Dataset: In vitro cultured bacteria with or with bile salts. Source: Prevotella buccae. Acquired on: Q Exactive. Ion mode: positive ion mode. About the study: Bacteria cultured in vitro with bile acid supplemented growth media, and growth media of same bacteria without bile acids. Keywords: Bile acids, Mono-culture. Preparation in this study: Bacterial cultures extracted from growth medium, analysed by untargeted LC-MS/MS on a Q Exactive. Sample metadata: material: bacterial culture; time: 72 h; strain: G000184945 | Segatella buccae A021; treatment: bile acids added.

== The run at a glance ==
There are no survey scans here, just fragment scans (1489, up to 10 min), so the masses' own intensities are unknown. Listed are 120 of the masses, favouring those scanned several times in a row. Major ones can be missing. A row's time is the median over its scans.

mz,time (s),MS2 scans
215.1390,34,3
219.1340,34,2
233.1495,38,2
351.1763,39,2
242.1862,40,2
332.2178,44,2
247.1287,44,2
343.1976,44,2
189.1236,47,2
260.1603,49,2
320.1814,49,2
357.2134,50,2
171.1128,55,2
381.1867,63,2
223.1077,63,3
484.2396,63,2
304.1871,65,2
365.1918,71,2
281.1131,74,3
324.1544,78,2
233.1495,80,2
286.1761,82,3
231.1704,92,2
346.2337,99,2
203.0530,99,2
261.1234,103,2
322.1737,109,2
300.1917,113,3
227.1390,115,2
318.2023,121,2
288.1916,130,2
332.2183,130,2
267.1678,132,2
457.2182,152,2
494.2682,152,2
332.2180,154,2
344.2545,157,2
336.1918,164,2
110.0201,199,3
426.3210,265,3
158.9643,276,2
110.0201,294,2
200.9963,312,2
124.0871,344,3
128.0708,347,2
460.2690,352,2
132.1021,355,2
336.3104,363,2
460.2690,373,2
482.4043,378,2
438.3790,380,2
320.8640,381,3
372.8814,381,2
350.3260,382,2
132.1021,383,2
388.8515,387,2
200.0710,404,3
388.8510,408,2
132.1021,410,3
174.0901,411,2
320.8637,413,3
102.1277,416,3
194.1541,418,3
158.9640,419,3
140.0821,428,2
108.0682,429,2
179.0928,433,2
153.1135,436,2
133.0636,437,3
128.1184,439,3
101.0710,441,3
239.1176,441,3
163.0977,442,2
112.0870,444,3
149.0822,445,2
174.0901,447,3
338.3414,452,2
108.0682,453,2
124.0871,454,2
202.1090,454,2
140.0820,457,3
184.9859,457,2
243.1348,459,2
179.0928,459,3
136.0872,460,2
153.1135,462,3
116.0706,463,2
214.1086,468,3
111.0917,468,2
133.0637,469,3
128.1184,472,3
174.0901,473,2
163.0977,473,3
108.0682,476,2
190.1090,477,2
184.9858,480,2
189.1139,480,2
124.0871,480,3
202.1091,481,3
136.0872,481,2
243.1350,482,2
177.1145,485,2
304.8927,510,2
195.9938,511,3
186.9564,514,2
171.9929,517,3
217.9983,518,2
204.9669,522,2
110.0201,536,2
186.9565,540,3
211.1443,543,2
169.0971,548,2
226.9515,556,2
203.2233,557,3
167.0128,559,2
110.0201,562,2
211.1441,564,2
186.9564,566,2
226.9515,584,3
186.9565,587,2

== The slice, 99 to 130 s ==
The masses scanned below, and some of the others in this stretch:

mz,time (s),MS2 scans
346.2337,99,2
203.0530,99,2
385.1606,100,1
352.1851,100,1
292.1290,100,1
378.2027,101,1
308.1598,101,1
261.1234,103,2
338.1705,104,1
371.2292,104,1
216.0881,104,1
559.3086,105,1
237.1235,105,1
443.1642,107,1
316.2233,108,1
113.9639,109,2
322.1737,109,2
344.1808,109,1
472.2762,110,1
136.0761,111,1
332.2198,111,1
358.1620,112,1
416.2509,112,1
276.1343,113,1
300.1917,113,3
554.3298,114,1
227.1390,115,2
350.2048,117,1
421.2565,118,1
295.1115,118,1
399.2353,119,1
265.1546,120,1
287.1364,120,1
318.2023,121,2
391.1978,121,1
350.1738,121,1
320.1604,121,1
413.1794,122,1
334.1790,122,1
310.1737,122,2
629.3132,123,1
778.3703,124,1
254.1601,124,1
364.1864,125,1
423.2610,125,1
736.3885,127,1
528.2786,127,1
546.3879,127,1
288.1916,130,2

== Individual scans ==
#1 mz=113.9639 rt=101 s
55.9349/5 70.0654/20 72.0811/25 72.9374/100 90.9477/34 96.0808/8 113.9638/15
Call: Reads as iron adduct ion (FeC2H4NO+). (p = 0.97)

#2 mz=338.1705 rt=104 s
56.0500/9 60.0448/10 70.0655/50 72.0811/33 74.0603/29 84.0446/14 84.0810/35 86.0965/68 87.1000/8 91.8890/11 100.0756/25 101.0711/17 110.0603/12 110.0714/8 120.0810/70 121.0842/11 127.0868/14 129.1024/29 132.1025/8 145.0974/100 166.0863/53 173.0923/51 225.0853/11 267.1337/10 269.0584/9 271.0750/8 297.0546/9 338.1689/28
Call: Tentatively Thr-Ala-Phe, CC(NC(=O)C(N)C(C)O)C(=O)NC(Cc1ccccc1)C(=O)O or a related isomer (C16H23N3O5, [M+H]+). (p = 0.52).
Assigned peaks: m/z 338.1689 precursor; m/z 267.1337 C13H19N2O4+ (loss of C3H5NO); m/z 173.0923 C7H13N2O3+; m/z 166.0863 C9H12NO2+; m/z 145.0974 C6H13N2O2+; m/z 132.1025 C6H14NO2+; m/z 129.1024 C6H13N2O+; m/z 127.0868 C6H11N2O+; m/z 120.0810 C8H10N+; m/z 110.0714 C5H8N3+; m/z 110.0603 C6H8NO+; m/z 101.0711 C4H9N2O+; m/z 100.0756 C5H10NO+; m/z 86.0965 C5H12N+; m/z 84.0810 C5H10N+; m/z 84.0446 C4H6NO+; m/z 74.0603 C3H8NO+; m/z 72.0811 C4H10N+; m/z 70.0655 C4H8N+; m/z 60.0448 C2H6NO+; m/z 56.0500 C3H6N+
Chance of each structure for C16H23N3O5 [M+H]+: Thr-Ala-Phe, CC(NC(=O)C(N)C(C)O)C(=O)NC(Cc1ccccc1)C(=O)O (0.27); Ala-Thr-Phe, CC(N)C(=O)NC(C(=O)NC(Cc1ccccc1)C(=O)O)C(C)O (0.05); not listed (0.68)

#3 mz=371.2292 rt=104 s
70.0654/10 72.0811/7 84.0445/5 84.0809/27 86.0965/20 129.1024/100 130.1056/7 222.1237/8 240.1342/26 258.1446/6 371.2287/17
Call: Composition C17H31N4O5+; not identified further. (p = 1.00).
Assigned peaks: m/z 371.2287 precursor; m/z 258.1446 C11H20N3O4+; m/z 240.1342 C11H18N3O3+; m/z 222.1237 C11H16N3O2+; m/z 129.1024 C6H13N2O+; m/z 86.0965 C5H12N+; m/z 84.0809 C5H10N+; m/z 84.0445 C4H6NO+; m/z 72.0811 C4H10N+; m/z 70.0654 C4H8N+
Chance of each structure: Glu-Lys-Leu, CC(C)CC(NC(=O)C(CCCCN)NC(=O)C(N)CCC(=O)O)C(=O)O as [M+H-H2O]+ (0.06); CC(C)CC(NC(=O)C(CCCCN)NC(=O)C1CCC(=O)N1)C(=O)O as [M+H]+ (in silico) (0.04); Glu-Lys-Ile, CCC(C)C(NC(=O)C(CCCCN)NC(=O)C(N)CCC(=O)O)C(=O)O as [M+H-H2O]+ (0.04); not listed (0.86)

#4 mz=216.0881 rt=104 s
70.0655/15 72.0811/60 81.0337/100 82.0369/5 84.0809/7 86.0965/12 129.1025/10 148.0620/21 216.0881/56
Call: Tentatively kinetin, c1coc(CNc2[nH]cnc3ncnc2-3)c1 (C10H9N5O, [M+H]+). (p = 0.64). Class: Imidazopyrimidines.
Assigned peaks: m/z 216.0881 precursor; m/z 148.0620 C6H6N5+ (loss of C4H4O); m/z 81.0337 C5H5O+
Chance of each structure for C10H9N5O [M+H]+: kinetin, c1coc(CNc2[nH]cnc3ncnc2-3)c1 (0.64); N-(furan-2-ylmethyl)-6,9-dihydropurin-8-imine, C1=NCC2=NC(=NCc3ccco3)NC2=N1 (0.06); not listed (0.30)

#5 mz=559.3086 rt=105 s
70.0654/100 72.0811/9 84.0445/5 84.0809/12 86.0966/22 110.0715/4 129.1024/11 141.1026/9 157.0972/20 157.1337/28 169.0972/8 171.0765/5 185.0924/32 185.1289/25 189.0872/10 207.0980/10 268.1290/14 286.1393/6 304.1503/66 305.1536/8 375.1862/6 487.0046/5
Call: C24H43N6O9+; most likely C24H42N6O9 as [M+H]+. No structure assigned. (p = 0.98). Class: Polypeptides.
Assigned peaks: m/z 304.1503 C12H22N3O6+; m/z 286.1393 C12H20N3O5+; m/z 268.1290 C12H18N3O4+; m/z 207.0980 C7H15N2O5+; m/z 189.0872 C7H13N2O4+; m/z 185.1289 C9H17N2O2+; m/z 185.0924 C8H13N2O3+; m/z 171.0765 C7H11N2O3+; m/z 169.0972 C8H13N2O2+; m/z 157.1337 C8H17N2O+; m/z 157.0972 C7H13N2O2+; m/z 141.1026 C7H13N2O+; m/z 129.1024 C6H13N2O+; m/z 110.0715 C5H8N3+; m/z 86.0966 C5H12N+; m/z 84.0809 C5H10N+; m/z 84.0445 C4H6NO+; m/z 72.0811 C4H10N+; m/z 70.0654 C4H8N+

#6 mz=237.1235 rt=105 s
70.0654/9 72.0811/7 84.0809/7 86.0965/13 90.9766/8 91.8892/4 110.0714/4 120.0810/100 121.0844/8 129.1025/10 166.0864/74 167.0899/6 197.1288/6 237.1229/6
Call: C12H17N2O3+; most likely C12H16N2O3 as [M+H]+. No structure assigned. (p = 0.97). Class: Carboxylic acids and derivatives.
Assigned peaks: m/z 237.1229 precursor; m/z 166.0864 C9H12NO2+ (loss of C3H5NO); m/z 129.1025 C6H13N2O+; m/z 120.0810 C8H10N+; m/z 86.0965 C5H12N+; m/z 84.0809 C5H10N+; m/z 72.0811 C4H10N+; m/z 70.0654 C4H8N+
Chance of each structure for C12H16N2O3 [M+H]+: Ala-phe, CC(N)C(=O)NC(Cc1ccccc1)C(=O)O (0.26); beta-Ala-Phe, NCCC(=O)NC(Cc1ccccc1)C(=O)O (0.05); 2-[[2-(methylamino)acetyl]amino]-3-phenylpropanoic acid, CNCC(=O)NC(Cc1ccccc1)C(=O)O (in silico) (0.03); not listed (0.66)

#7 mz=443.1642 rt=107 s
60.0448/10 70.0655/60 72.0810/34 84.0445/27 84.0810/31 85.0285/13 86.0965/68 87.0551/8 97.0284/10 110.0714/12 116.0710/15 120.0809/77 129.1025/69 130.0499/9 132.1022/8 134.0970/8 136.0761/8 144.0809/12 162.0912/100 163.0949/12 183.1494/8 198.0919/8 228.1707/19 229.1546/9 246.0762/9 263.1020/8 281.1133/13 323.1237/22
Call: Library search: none. No confident formula. Fragments with one fitting formula: 144.0809 C10H10N+, 136.0761 C8H10NO+, 134.0970 C9H12N+, 132.1022 C6H14NO2+, 130.0499 C5H8NO3+, 129.1025 C6H13N2O+, 120.0809 C8H10N+, 116.0710 C5H10NO2+, 110.0714 C5H8N3+, 97.0284 C5H5O2+, 87.0551 C3H7N2O+, 86.0965 C5H12N+, 85.0285 C4H5O2+, 84.0810 C5H10N+, 84.0445 C4H6NO+, 72.0810 C4H10N+, 70.0655 C4H8N+, 60.0448 C2H6NO+.

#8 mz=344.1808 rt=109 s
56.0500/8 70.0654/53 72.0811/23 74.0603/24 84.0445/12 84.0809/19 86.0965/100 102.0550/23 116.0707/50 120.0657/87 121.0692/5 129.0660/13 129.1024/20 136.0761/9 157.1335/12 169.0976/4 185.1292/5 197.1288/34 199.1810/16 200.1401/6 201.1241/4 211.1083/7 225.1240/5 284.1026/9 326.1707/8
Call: Composition C15H26N3O6+; not identified further. (p = 0.98).
Assigned peaks: m/z 326.1707 C15H24N3O5+ (loss of H2O); m/z 225.1240 C11H17N2O3+; m/z 211.1083 C10H15N2O3+; m/z 201.1241 C9H17N2O3+; m/z 200.1401 C9H18N3O2+; m/z 199.1810 C11H23N2O+; m/z 197.1288 C10H17N2O2+; m/z 185.1292 C9H17N2O2+; m/z 169.0976 C8H13N2O2+; m/z 157.1335 C8H17N2O+; m/z 136.0761 C8H10NO+; m/z 129.1024 C6H13N2O+; m/z 129.0660 C5H9N2O2+; m/z 120.0657 C4H10NO3+; m/z 116.0707 C5H10NO2+; m/z 102.0550 C4H8NO2+; m/z 86.0965 C5H12N+; m/z 84.0809 C5H10N+; m/z 84.0445 C4H6NO+; m/z 74.0603 C3H8NO+; m/z 72.0811 C4H10N+; m/z 70.0654 C4H8N+; m/z 56.0500 C3H6N+

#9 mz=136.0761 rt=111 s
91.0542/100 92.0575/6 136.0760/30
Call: Composition C8H10NO+; not identified further. (p = 0.99). Class: Benzene and substituted derivatives.
Assigned peaks: m/z 136.0760 precursor; m/z 91.0542 C7H7+ (loss of CH3NO)

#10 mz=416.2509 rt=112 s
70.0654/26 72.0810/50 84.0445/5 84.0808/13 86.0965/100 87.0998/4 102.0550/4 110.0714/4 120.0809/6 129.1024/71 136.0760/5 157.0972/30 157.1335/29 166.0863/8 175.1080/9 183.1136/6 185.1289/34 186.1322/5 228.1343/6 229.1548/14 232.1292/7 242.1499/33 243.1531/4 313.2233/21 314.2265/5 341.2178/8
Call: C18H34N5O6+; most likely C18H33N5O6 as [M+H]+. No structure assigned. (p = 0.99). Class: Polypeptides.
Assigned peaks: m/z 341.2178 C16H29N4O4+ (loss of C2H5NO2); m/z 313.2233 C15H29N4O3+; m/z 242.1499 C11H20N3O3+; m/z 232.1292 C9H18N3O4+; m/z 229.1548 C11H21N2O3+; m/z 228.1343 C10H18N3O3+; m/z 185.1289 C9H17N2O2+; m/z 183.1136 C9H15N2O2+; m/z 175.1080 C7H15N2O3+; m/z 166.0863 C9H12NO2+; m/z 157.1335 C8H17N2O+; m/z 157.0972 C7H13N2O2+; m/z 136.0760 C8H10NO+; m/z 129.1024 C6H13N2O+; m/z 120.0809 C8H10N+; m/z 110.0714 C5H8N3+; m/z 102.0550 C4H8NO2+; m/z 86.0965 C5H12N+; m/z 84.0808 C5H10N+; m/z 84.0445 C4H6NO+; m/z 72.0810 C4H10N+; m/z 70.0654 C4H8N+
Chance of each structure for C18H33N5O6 [M+H]+: CCC(C)C(N)C(=O)NC(C)C(=O)NCC(=O)NC(C(=O)NCC(=O)O)C(C)C (in silico) (0.09); CC(C)CC(N)C(=O)NC(C)C(=O)NCC(=O)NC(C(=O)NCC(=O)O)C(C)C (in silico) (0.03); not listed (0.88)

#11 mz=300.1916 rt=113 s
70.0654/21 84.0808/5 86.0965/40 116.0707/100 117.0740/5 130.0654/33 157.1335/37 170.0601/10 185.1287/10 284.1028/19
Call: C14H26N3O4+; most likely C14H25N3O4 as [M+H]+. No structure assigned. (p = 0.96). Class: Carboxylic acids and derivatives.
Assigned peaks: m/z 185.1287 C9H17N2O2+; m/z 157.1335 C8H17N2O+; m/z 130.0654 C9H8N+; m/z 116.0707 C5H10NO2+; m/z 86.0965 C5H12N+; m/z 84.0808 C5H10N+; m/z 70.0654 C4H8N+
Chance of each structure for C14H25N3O4 [M+H]+: Ala-Ile-Pro, CCC(C)C(NC(=O)C(C)N)C(=O)N1CCCC1C(=O)O (0.11); Ala-Leu-Pro, CC(C)CC(NC(=O)C(C)N)C(=O)N1CCCC1C(=O)O (0.09); not listed (0.80)

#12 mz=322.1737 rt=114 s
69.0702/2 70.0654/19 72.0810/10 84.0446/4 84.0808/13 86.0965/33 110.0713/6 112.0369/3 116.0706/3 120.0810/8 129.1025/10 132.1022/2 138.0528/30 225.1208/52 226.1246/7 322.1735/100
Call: Appears at about the same time as scan 11, and together they fit one molecule, C14H25N3O4, as [M+H]+ there and [M+Na]+ here. The ion is then C14H25N3NaO4+.
Assigned peaks: m/z 322.1735 precursor; m/z 225.1208 C9H18N2NaO3+ (loss of C5H7NO); m/z 138.0528 C5H9NNaO2+; m/z 132.1022 C6H14NO2+; m/z 129.1025 C6H13N2O+; m/z 120.0810 C8H10N+; m/z 116.0706 C5H10NO2+; m/z 112.0369 C3H7NNaO2+; m/z 110.0713 C5H8N3+; m/z 86.0965 C5H12N+; m/z 84.0808 C5H10N+; m/z 84.0446 C4H6NO+; m/z 72.0810 C4H10N+; m/z 70.0654 C4H8N+; m/z 69.0702 C5H9+
Chance of each structure for C14H25N3O4 [M+Na]+: Leu-Ala-Pro, CC(C)CC(N)C(=O)NC(C)C(=O)N1CCCC1C(=O)O (0.16); Ile-Ala-Pro, CCC(C)C(N)C(=O)NC(C)C(=O)N1CCCC1C(=O)O (0.15); not listed (0.69)

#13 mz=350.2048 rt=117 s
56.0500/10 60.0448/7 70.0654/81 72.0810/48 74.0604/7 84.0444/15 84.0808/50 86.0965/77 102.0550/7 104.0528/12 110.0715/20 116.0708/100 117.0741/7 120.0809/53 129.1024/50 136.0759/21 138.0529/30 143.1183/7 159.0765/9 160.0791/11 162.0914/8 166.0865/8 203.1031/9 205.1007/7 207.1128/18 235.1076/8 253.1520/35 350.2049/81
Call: C16H29N3NaO4+; most likely C16H29N3O4 as [M+Na]+. No structure assigned. (p = 0.91).
Assigned peaks: m/z 350.2049 precursor; m/z 253.1520 C11H22N2NaO3+ (loss of C5H7NO); m/z 207.1128 C11H15N2O2+; m/z 203.1031 C8H15N2O4+; m/z 166.0865 C9H12NO2+; m/z 162.0914 C10H12NO+; m/z 159.0765 C6H11N2O3+; m/z 143.1183 C7H15N2O+; m/z 138.0529 C5H9NNaO2+; m/z 136.0759 C8H10NO+; m/z 129.1024 C6H13N2O+; m/z 120.0809 C8H10N+; m/z 116.0708 C5H10NO2+; m/z 110.0715 C5H8N3+; m/z 102.0550 C4H8NO2+; m/z 86.0965 C5H12N+; m/z 84.0808 C5H10N+; m/z 84.0444 C4H6NO+; m/z 74.0604 C3H8NO+; m/z 72.0810 C4H10N+; m/z 70.0654 C4H8N+; m/z 60.0448 C2H6NO+; m/z 56.0500 C3H6N+

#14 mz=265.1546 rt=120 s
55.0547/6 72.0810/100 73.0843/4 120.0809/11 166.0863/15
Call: Putatively Valylphenylalanine (C14H20N2O3, [M+H]+): NC(C(=O)NC(Cc1ccccc1)C(=O)O)C(C)C. (Organic acids and derivatives > Carboxylic acids and derivatives).
Assigned peaks: m/z 166.0863 C9H12NO2+ from *NC(Cc1ccccc1)C(=O)O; m/z 120.0809 C8H10N+ phenylalanine immonium; m/z 72.0810 C4H10N+ valine immonium; m/z 55.0547 C4H7+

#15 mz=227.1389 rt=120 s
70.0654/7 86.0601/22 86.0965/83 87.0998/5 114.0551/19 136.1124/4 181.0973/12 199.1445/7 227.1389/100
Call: C11H19N2O3+; most likely C11H18N2O3 as [M+H]+. No structure assigned. (p = 0.95). Class: Carboxylic acids and derivatives.
Assigned peaks: m/z 227.1389 precursor; m/z 199.1445 C10H19N2O2+ (loss of CO); m/z 181.0973 C9H13N2O2+ (loss of C2H6O); m/z 136.1124 C9H14N+ (loss of C2H5NO3); m/z 114.0551 C5H8NO2+; m/z 86.0965 C5H12N+; m/z 86.0601 C4H8NO+; m/z 70.0654 C4H8N+
Chance of each structure for C11H18N2O3 [M+H]+: CCC(C)C1NC(=O)C2C(O)CCN2C1=O (0.06); CCC(C)C1NC(=O)C2CC(O)CN2C1=O (0.05); cyclo(L-Leu-L-4-Hyp), CC(C)CC1NC(=O)C2CC(O)CN2C1=O (0.05); CC(C)CC1NC(=O)C2C(O)CCN2C1=O (0.04); CCC(C)C1NC(=O)C2CCC(O)N2C1=O (0.03); not listed (0.77)

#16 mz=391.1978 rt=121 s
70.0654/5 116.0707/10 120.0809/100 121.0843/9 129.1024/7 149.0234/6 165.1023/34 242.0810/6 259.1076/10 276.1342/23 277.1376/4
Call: Tentatively Phe-Gln-Pro, NC(=O)CCC(NC(=O)C(N)Cc1ccccc1)C(=O)N1CCCC1C(=O)O or a related isomer (C19H26N4O5, [M+H]+). (p = 0.68). Class: Carboxylic acids and derivatives.
Assigned peaks: m/z 276.1342 C14H18N3O3+; m/z 259.1076 C14H15N2O3+; m/z 242.0810 C14H12NO3+; m/z 165.1023 C9H13N2O+; m/z 149.0234 C8H5O3+; m/z 129.1024 C6H13N2O+; m/z 120.0809 C8H10N+; m/z 116.0707 C5H10NO2+; m/z 70.0654 C4H8N+

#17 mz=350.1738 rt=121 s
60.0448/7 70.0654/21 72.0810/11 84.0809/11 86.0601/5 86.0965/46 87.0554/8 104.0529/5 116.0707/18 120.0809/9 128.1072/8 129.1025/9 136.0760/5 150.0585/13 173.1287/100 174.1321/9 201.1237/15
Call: C14H28N3O5S+; most likely C14H27N3O5S as [M+H]+. No structure assigned. (p = 0.99). Class: Carboxylic acids and derivatives.
Assigned peaks: m/z 201.1237 C9H17N2O3+; m/z 173.1287 C8H17N2O2+; m/z 150.0585 C5H12NO2S+; m/z 136.0760 C8H10NO+; m/z 129.1025 C6H13N2O+; m/z 128.1072 C7H14NO+; m/z 120.0809 C8H10N+; m/z 116.0707 C5H10NO2+; m/z 104.0529 C4H10NS+; m/z 87.0554 C3H7N2O+; m/z 86.0965 C5H12N+; m/z 86.0601 C4H8NO+; m/z 84.0809 C5H10N+; m/z 72.0810 C4H10N+; m/z 70.0654 C4H8N+; m/z 60.0448 C2H6NO+

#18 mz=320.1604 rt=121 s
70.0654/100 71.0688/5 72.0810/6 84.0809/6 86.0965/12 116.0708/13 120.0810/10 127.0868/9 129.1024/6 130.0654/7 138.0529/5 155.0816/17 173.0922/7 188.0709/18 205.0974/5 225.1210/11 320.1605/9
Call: Tentatively Pro-Gly-Phe, O=C(CNC(=O)C1CCCN1)NC(Cc1ccccc1)C(=O)O or a related isomer (C16H21N3O4, [M+H]+). (p = 0.65).
Assigned peaks: m/z 320.1605 precursor; m/z 205.0974 C11H13N2O2+; m/z 188.0709 C11H10NO2+; m/z 173.0922 C7H13N2O3+; m/z 155.0816 C7H11N2O2+; m/z 130.0654 C9H8N+; m/z 129.1024 C6H13N2O+; m/z 127.0868 C6H11N2O+; m/z 120.0810 C8H10N+; m/z 116.0708 C5H10NO2+; m/z 86.0965 C5H12N+; m/z 84.0809 C5H10N+; m/z 72.0810 C4H10N+; m/z 70.0654 C4H8N+

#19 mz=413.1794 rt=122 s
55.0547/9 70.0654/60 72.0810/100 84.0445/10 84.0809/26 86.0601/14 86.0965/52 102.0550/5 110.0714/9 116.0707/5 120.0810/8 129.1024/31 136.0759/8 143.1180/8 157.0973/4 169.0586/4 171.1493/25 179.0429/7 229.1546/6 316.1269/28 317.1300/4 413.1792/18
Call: Elutes with scan 16, and together they fit one molecule, C19H26N4O5, as [M+H]+ there and [M+Na]+ here. Tentatively Phe-Gln-Pro, NC(=O)CCC(NC(=O)C(N)Cc1ccccc1)C(=O)N1CCCC1C(=O)O or a related isomer (C19H26N4O5, [M+Na]+). (p = 0.62). Class: Carboxylic acids and derivatives. Another ion of the same compound would help confirm this.
Assigned peaks: m/z 413.1792 precursor; m/z 316.1269 C14H19N3NaO4+ (loss of C5H7NO); m/z 229.1546 C11H21N2O3+; m/z 179.0429 C6H8N2NaO3+; m/z 171.1493 C9H19N2O+; m/z 169.0586 C5H10N2NaO3+; m/z 157.0973 C7H13N2O2+; m/z 143.1180 C7H15N2O+; m/z 136.0759 C8H10NO+; m/z 129.1024 C6H13N2O+; m/z 120.0810 C8H10N+; m/z 116.0707 C5H10NO2+; m/z 110.0714 C5H8N3+; m/z 102.0550 C4H8NO2+; m/z 86.0965 C5H12N+; m/z 86.0601 C4H8NO+; m/z 84.0809 C5H10N+; m/z 84.0445 C4H6NO+; m/z 72.0810 C4H10N+; m/z 70.0654 C4H8N+; m/z 55.0547 C4H7+

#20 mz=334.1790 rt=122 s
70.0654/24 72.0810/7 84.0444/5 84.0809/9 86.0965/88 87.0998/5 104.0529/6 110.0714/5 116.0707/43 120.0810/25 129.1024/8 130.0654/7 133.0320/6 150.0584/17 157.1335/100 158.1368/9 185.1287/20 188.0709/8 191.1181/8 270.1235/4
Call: C14H28N3O4S+; most likely C14H27N3O4S as [M+H]+. No structure assigned. (p = 0.99).
Assigned peaks: m/z 191.1181 C11H15N2O+; m/z 185.1287 C9H17N2O2+; m/z 157.1335 C8H17N2O+; m/z 150.0584 C5H12NO2S+; m/z 133.0320 C5H9O2S+; m/z 130.0654 C9H8N+; m/z 129.1024 C6H13N2O+; m/z 120.0810 C8H10N+; m/z 116.0707 C5H10NO2+; m/z 110.0714 C5H8N3+; m/z 104.0529 C4H10NS+; m/z 86.0965 C5H12N+; m/z 84.0809 C5H10N+; m/z 84.0444 C4H6NO+; m/z 72.0810 C4H10N+; m/z 70.0654 C4H8N+

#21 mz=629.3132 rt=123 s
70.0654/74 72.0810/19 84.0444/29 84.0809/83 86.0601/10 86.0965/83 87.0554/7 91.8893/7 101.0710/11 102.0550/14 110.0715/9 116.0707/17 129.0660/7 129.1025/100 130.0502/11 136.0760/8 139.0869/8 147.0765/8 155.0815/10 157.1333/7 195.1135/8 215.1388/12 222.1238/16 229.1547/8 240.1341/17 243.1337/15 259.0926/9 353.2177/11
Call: C27H45N6O11+; most likely C27H44N6O11 as [M+H]+. No structure assigned. (p = 0.92).
Assigned peaks: m/z 259.0926 C10H15N2O6+; m/z 243.1337 C11H19N2O4+; m/z 240.1341 C11H18N3O3+; m/z 229.1547 C11H21N2O3+; m/z 222.1238 C11H16N3O2+; m/z 215.1388 C10H19N2O3+; m/z 195.1135 C10H15N2O2+; m/z 157.1333 C8H17N2O+; m/z 155.0815 C7H11N2O2+; m/z 147.0765 C5H11N2O3+; m/z 139.0869 C7H11N2O+; m/z 136.0760 C8H10NO+; m/z 130.0502 C5H8NO3+; m/z 129.1025 C6H13N2O+; m/z 129.0660 C5H9N2O2+; m/z 116.0707 C5H10NO2+; m/z 110.0715 C5H8N3+; m/z 102.0550 C4H8NO2+; m/z 101.0710 C4H9N2O+; m/z 87.0554 C3H7N2O+; m/z 86.0965 C5H12N+; m/z 86.0601 C4H8NO+; m/z 84.0809 C5H10N+; m/z 84.0444 C4H6NO+; m/z 72.0810 C4H10N+; m/z 70.0654 C4H8N+
Chance of each structure for C27H44N6O11 [M+H]+: CC(C)CC(NC(=O)C(CCCCN)NC(=O)C1CCC(=O)N1)C(=O)NC(CCC(=O)O)C(=O)NC(CCC(=O)O)C(=O)O (in silico) (0.10); CCC(C)C(NC(=O)C(CCCCN)NC(=O)C1CCC(=O)N1)C(=O)NC(CCC(=O)O)C(=O)NC(CCC(=O)O)C(=O)O (in silico) (0.03); not listed (0.87)

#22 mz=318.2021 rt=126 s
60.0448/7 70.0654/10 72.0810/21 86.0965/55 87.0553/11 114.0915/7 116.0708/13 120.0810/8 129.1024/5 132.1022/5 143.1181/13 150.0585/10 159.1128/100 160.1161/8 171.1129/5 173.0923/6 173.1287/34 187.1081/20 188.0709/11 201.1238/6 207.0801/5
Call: C14H28N3O5+; most likely C14H27N3O5 as [M+H]+. No structure assigned. (p = 0.96). Class: Carboxylic acids and derivatives.
Assigned peaks: m/z 201.1238 C9H17N2O3+; m/z 187.1081 C8H15N2O3+; m/z 173.1287 C8H17N2O2+; m/z 173.0923 C7H13N2O3+; m/z 171.1129 C8H15N2O2+; m/z 159.1128 C7H15N2O2+; m/z 143.1181 C7H15N2O+; m/z 132.1022 C6H14NO2+; m/z 129.1024 C6H13N2O+; m/z 120.0810 C8H10N+; m/z 116.0708 C5H10NO2+; m/z 114.0915 C6H12NO+; m/z 87.0553 C3H7N2O+; m/z 86.0965 C5H12N+; m/z 72.0810 C4H10N+; m/z 70.0654 C4H8N+; m/z 60.0448 C2H6NO+
Chance of each structure for C14H27N3O5 [M+H]+: Ser-Val-Ile, CCC(C)C(NC(=O)C(NC(=O)C(N)CO)C(C)C)C(=O)O (0.20); Ser-Val-Leu, CC(C)CC(NC(=O)C(NC(=O)C(N)CO)C(C)C)C(=O)O (0.15); Ser-Leu-Val, CC(C)CC(NC(=O)C(N)CO)C(=O)NC(C(=O)O)C(C)C (0.07); not listed (0.58)

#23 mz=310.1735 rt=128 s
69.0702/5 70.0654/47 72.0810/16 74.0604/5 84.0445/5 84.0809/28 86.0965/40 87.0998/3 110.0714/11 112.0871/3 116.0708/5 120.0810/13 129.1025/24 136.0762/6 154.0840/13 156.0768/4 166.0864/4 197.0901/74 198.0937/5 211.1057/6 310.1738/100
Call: C13H25N3NaO4+; most likely C13H25N3O4 as [M+Na]+. No structure assigned. (p = 0.93).
Assigned peaks: m/z 310.1738 precursor; m/z 211.1057 C8H16N2NaO3+ (loss of C5H9NO); m/z 197.0901 C7H14N2NaO3+; m/z 166.0864 C9H12NO2+; m/z 156.0768 C6H10N3O2+; m/z 154.0840 C6H13NNaO2+; m/z 136.0762 C8H10NO+; m/z 129.1025 C6H13N2O+; m/z 120.0810 C8H10N+; m/z 116.0708 C5H10NO2+; m/z 112.0871 C5H10N3+; m/z 110.0714 C5H8N3+; m/z 86.0965 C5H12N+; m/z 84.0809 C5H10N+; m/z 84.0445 C4H6NO+; m/z 74.0604 C3H8NO+; m/z 72.0810 C4H10N+; m/z 70.0654 C4H8N+; m/z 69.0702 C5H9+

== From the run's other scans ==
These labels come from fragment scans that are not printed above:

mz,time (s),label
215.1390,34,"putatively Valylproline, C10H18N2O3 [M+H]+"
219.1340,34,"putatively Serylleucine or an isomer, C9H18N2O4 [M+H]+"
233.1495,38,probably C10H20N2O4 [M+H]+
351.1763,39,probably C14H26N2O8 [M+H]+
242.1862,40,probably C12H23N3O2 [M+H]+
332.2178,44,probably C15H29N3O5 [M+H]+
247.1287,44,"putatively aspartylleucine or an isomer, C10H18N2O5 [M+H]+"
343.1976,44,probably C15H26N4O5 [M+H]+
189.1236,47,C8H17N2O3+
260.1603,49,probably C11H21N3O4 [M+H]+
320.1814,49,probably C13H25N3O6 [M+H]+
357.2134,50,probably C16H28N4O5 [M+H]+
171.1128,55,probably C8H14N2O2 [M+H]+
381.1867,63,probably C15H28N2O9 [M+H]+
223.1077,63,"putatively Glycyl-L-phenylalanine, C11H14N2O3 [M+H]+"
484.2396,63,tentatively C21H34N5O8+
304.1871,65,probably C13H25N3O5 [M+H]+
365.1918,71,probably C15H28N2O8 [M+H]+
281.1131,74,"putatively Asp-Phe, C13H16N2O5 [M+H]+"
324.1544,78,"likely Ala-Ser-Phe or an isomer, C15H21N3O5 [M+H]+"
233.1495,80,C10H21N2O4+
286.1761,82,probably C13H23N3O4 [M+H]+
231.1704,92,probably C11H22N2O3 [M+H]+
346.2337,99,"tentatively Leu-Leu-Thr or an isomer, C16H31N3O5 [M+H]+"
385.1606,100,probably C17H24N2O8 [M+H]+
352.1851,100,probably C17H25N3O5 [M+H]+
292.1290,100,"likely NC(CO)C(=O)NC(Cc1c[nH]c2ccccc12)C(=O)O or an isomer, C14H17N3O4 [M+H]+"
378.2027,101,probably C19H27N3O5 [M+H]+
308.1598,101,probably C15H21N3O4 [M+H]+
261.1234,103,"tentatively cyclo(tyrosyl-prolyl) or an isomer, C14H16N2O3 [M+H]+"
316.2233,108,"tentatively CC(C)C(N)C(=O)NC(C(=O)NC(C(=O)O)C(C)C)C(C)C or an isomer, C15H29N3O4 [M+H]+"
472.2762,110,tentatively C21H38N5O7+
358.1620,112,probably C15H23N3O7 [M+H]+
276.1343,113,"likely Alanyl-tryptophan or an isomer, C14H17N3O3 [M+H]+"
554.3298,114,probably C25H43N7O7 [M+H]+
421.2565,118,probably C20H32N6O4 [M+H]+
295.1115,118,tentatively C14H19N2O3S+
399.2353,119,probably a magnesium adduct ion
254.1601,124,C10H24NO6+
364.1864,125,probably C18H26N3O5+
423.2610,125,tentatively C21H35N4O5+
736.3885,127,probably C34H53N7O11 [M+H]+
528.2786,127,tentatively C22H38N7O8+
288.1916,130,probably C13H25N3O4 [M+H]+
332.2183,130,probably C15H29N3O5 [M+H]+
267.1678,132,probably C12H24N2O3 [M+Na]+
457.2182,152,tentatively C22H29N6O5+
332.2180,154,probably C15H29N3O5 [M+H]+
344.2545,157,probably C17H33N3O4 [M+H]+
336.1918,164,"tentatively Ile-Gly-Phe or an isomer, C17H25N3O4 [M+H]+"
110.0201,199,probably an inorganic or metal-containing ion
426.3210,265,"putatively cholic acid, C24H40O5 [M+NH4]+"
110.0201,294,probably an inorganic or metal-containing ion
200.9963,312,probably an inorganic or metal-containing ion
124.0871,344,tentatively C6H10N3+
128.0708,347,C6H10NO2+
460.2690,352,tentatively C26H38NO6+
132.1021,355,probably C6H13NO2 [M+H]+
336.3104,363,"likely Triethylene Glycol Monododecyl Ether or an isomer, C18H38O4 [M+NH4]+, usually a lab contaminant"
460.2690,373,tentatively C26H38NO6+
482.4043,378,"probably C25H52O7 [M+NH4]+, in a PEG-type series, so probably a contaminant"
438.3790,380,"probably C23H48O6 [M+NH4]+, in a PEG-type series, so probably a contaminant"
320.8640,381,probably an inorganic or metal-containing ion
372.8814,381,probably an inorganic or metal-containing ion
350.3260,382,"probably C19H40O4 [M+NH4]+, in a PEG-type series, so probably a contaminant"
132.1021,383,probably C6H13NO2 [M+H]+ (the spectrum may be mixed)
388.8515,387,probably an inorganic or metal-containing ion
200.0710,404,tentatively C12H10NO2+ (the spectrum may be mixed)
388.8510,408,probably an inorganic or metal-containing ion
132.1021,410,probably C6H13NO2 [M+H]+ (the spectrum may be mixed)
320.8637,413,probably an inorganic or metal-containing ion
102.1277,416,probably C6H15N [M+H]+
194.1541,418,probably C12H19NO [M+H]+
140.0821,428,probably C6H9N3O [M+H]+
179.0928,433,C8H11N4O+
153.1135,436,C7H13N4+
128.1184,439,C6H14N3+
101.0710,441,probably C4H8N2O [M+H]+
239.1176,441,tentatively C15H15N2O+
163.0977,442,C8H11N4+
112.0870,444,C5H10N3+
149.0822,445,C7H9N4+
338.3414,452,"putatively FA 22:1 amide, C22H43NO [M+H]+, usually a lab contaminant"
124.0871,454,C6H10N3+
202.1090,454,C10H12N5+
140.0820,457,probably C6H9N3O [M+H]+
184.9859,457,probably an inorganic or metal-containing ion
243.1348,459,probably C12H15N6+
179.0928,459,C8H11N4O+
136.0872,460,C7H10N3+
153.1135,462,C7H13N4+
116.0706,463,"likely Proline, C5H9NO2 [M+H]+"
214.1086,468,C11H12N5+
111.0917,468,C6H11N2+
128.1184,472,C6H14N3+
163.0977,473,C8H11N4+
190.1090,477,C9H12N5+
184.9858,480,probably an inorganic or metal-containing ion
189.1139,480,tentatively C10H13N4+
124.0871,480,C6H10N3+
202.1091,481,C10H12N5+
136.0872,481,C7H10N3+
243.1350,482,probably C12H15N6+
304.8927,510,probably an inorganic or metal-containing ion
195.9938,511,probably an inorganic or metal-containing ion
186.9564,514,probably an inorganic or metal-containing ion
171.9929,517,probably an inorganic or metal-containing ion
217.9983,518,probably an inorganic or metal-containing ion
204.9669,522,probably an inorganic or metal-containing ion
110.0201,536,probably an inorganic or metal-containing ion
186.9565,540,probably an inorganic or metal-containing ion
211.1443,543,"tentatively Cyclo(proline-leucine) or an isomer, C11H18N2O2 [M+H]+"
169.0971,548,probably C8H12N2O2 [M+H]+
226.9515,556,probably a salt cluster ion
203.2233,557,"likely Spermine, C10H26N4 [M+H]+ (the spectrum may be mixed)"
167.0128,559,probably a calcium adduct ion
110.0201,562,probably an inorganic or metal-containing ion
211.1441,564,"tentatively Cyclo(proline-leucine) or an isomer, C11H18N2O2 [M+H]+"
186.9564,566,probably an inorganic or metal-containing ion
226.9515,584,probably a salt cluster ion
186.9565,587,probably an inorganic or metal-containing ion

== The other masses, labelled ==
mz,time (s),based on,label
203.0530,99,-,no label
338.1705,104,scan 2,"tentatively Thr-Ala-Phe or an isomer, C16H23N3O5 [M+H]+"
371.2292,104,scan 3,C17H31N4O5+
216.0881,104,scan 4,"tentatively kinetin, C10H9N5O [M+H]+"
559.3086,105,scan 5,probably C24H42N6O9 [M+H]+
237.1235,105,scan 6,probably C12H16N2O3 [M+H]+
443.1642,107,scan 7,no label
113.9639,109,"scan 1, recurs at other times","probably an iron adduct ion (perhaps background, or a peak's tail)"
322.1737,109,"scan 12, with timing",probably [M+Na]+ of the molecule that gives 300.1917 (C14H25N3O4)
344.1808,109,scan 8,C15H26N3O6+
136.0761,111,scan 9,C8H10NO+
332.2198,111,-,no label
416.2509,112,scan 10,probably C18H33N5O6 [M+H]+
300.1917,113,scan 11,probably C14H25N3O4 [M+H]+
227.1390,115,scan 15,probably C11H18N2O3 [M+H]+
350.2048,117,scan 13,probably C16H29N3O4 [M+Na]+
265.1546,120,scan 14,"putatively Valylphenylalanine, C14H20N2O3 [M+H]+"
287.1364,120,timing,probably [M+Na]+ of the molecule that gives 265.1546 (putatively Valylphenylalanine)
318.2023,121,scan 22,probably C14H27N3O5 [M+H]+
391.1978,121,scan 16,"tentatively Phe-Gln-Pro or an isomer, C19H26N4O5 [M+H]+"
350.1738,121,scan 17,probably C14H27N3O5S [M+H]+
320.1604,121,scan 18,"tentatively Pro-Gly-Phe or an isomer, C16H21N3O4 [M+H]+"
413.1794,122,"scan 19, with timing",probably [M+Na]+ of the molecule that gives 391.1978 (tentatively Phe-Gln-Pro or an isomer)
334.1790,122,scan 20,probably C14H27N3O4S [M+H]+
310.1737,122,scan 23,probably C13H25N3O4 [M+Na]+
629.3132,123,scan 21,probably C27H44N6O11 [M+H]+
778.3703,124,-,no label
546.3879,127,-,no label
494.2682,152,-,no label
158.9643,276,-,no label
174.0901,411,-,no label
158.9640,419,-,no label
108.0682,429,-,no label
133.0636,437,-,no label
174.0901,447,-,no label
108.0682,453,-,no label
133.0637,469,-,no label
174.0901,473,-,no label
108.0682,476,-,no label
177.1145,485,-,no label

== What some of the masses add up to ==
- At 113 s, 2 masses probably come from one molecule, C14H25N3O4: 300.1917 [M+H]+ and 322.1737 [M+Na]+.
- At 120 s, 2 masses probably come from one molecule, putatively Valylphenylalanine (C14H20N2O3): 265.1546 [M+H]+ and 287.1364 [M+Na]+.
- At 121 s, 2 masses probably come from one molecule, tentatively Phe-Gln-Pro or an isomer (C19H26N4O5): 391.1978 [M+H]+ and 413.1794 [M+Na]+.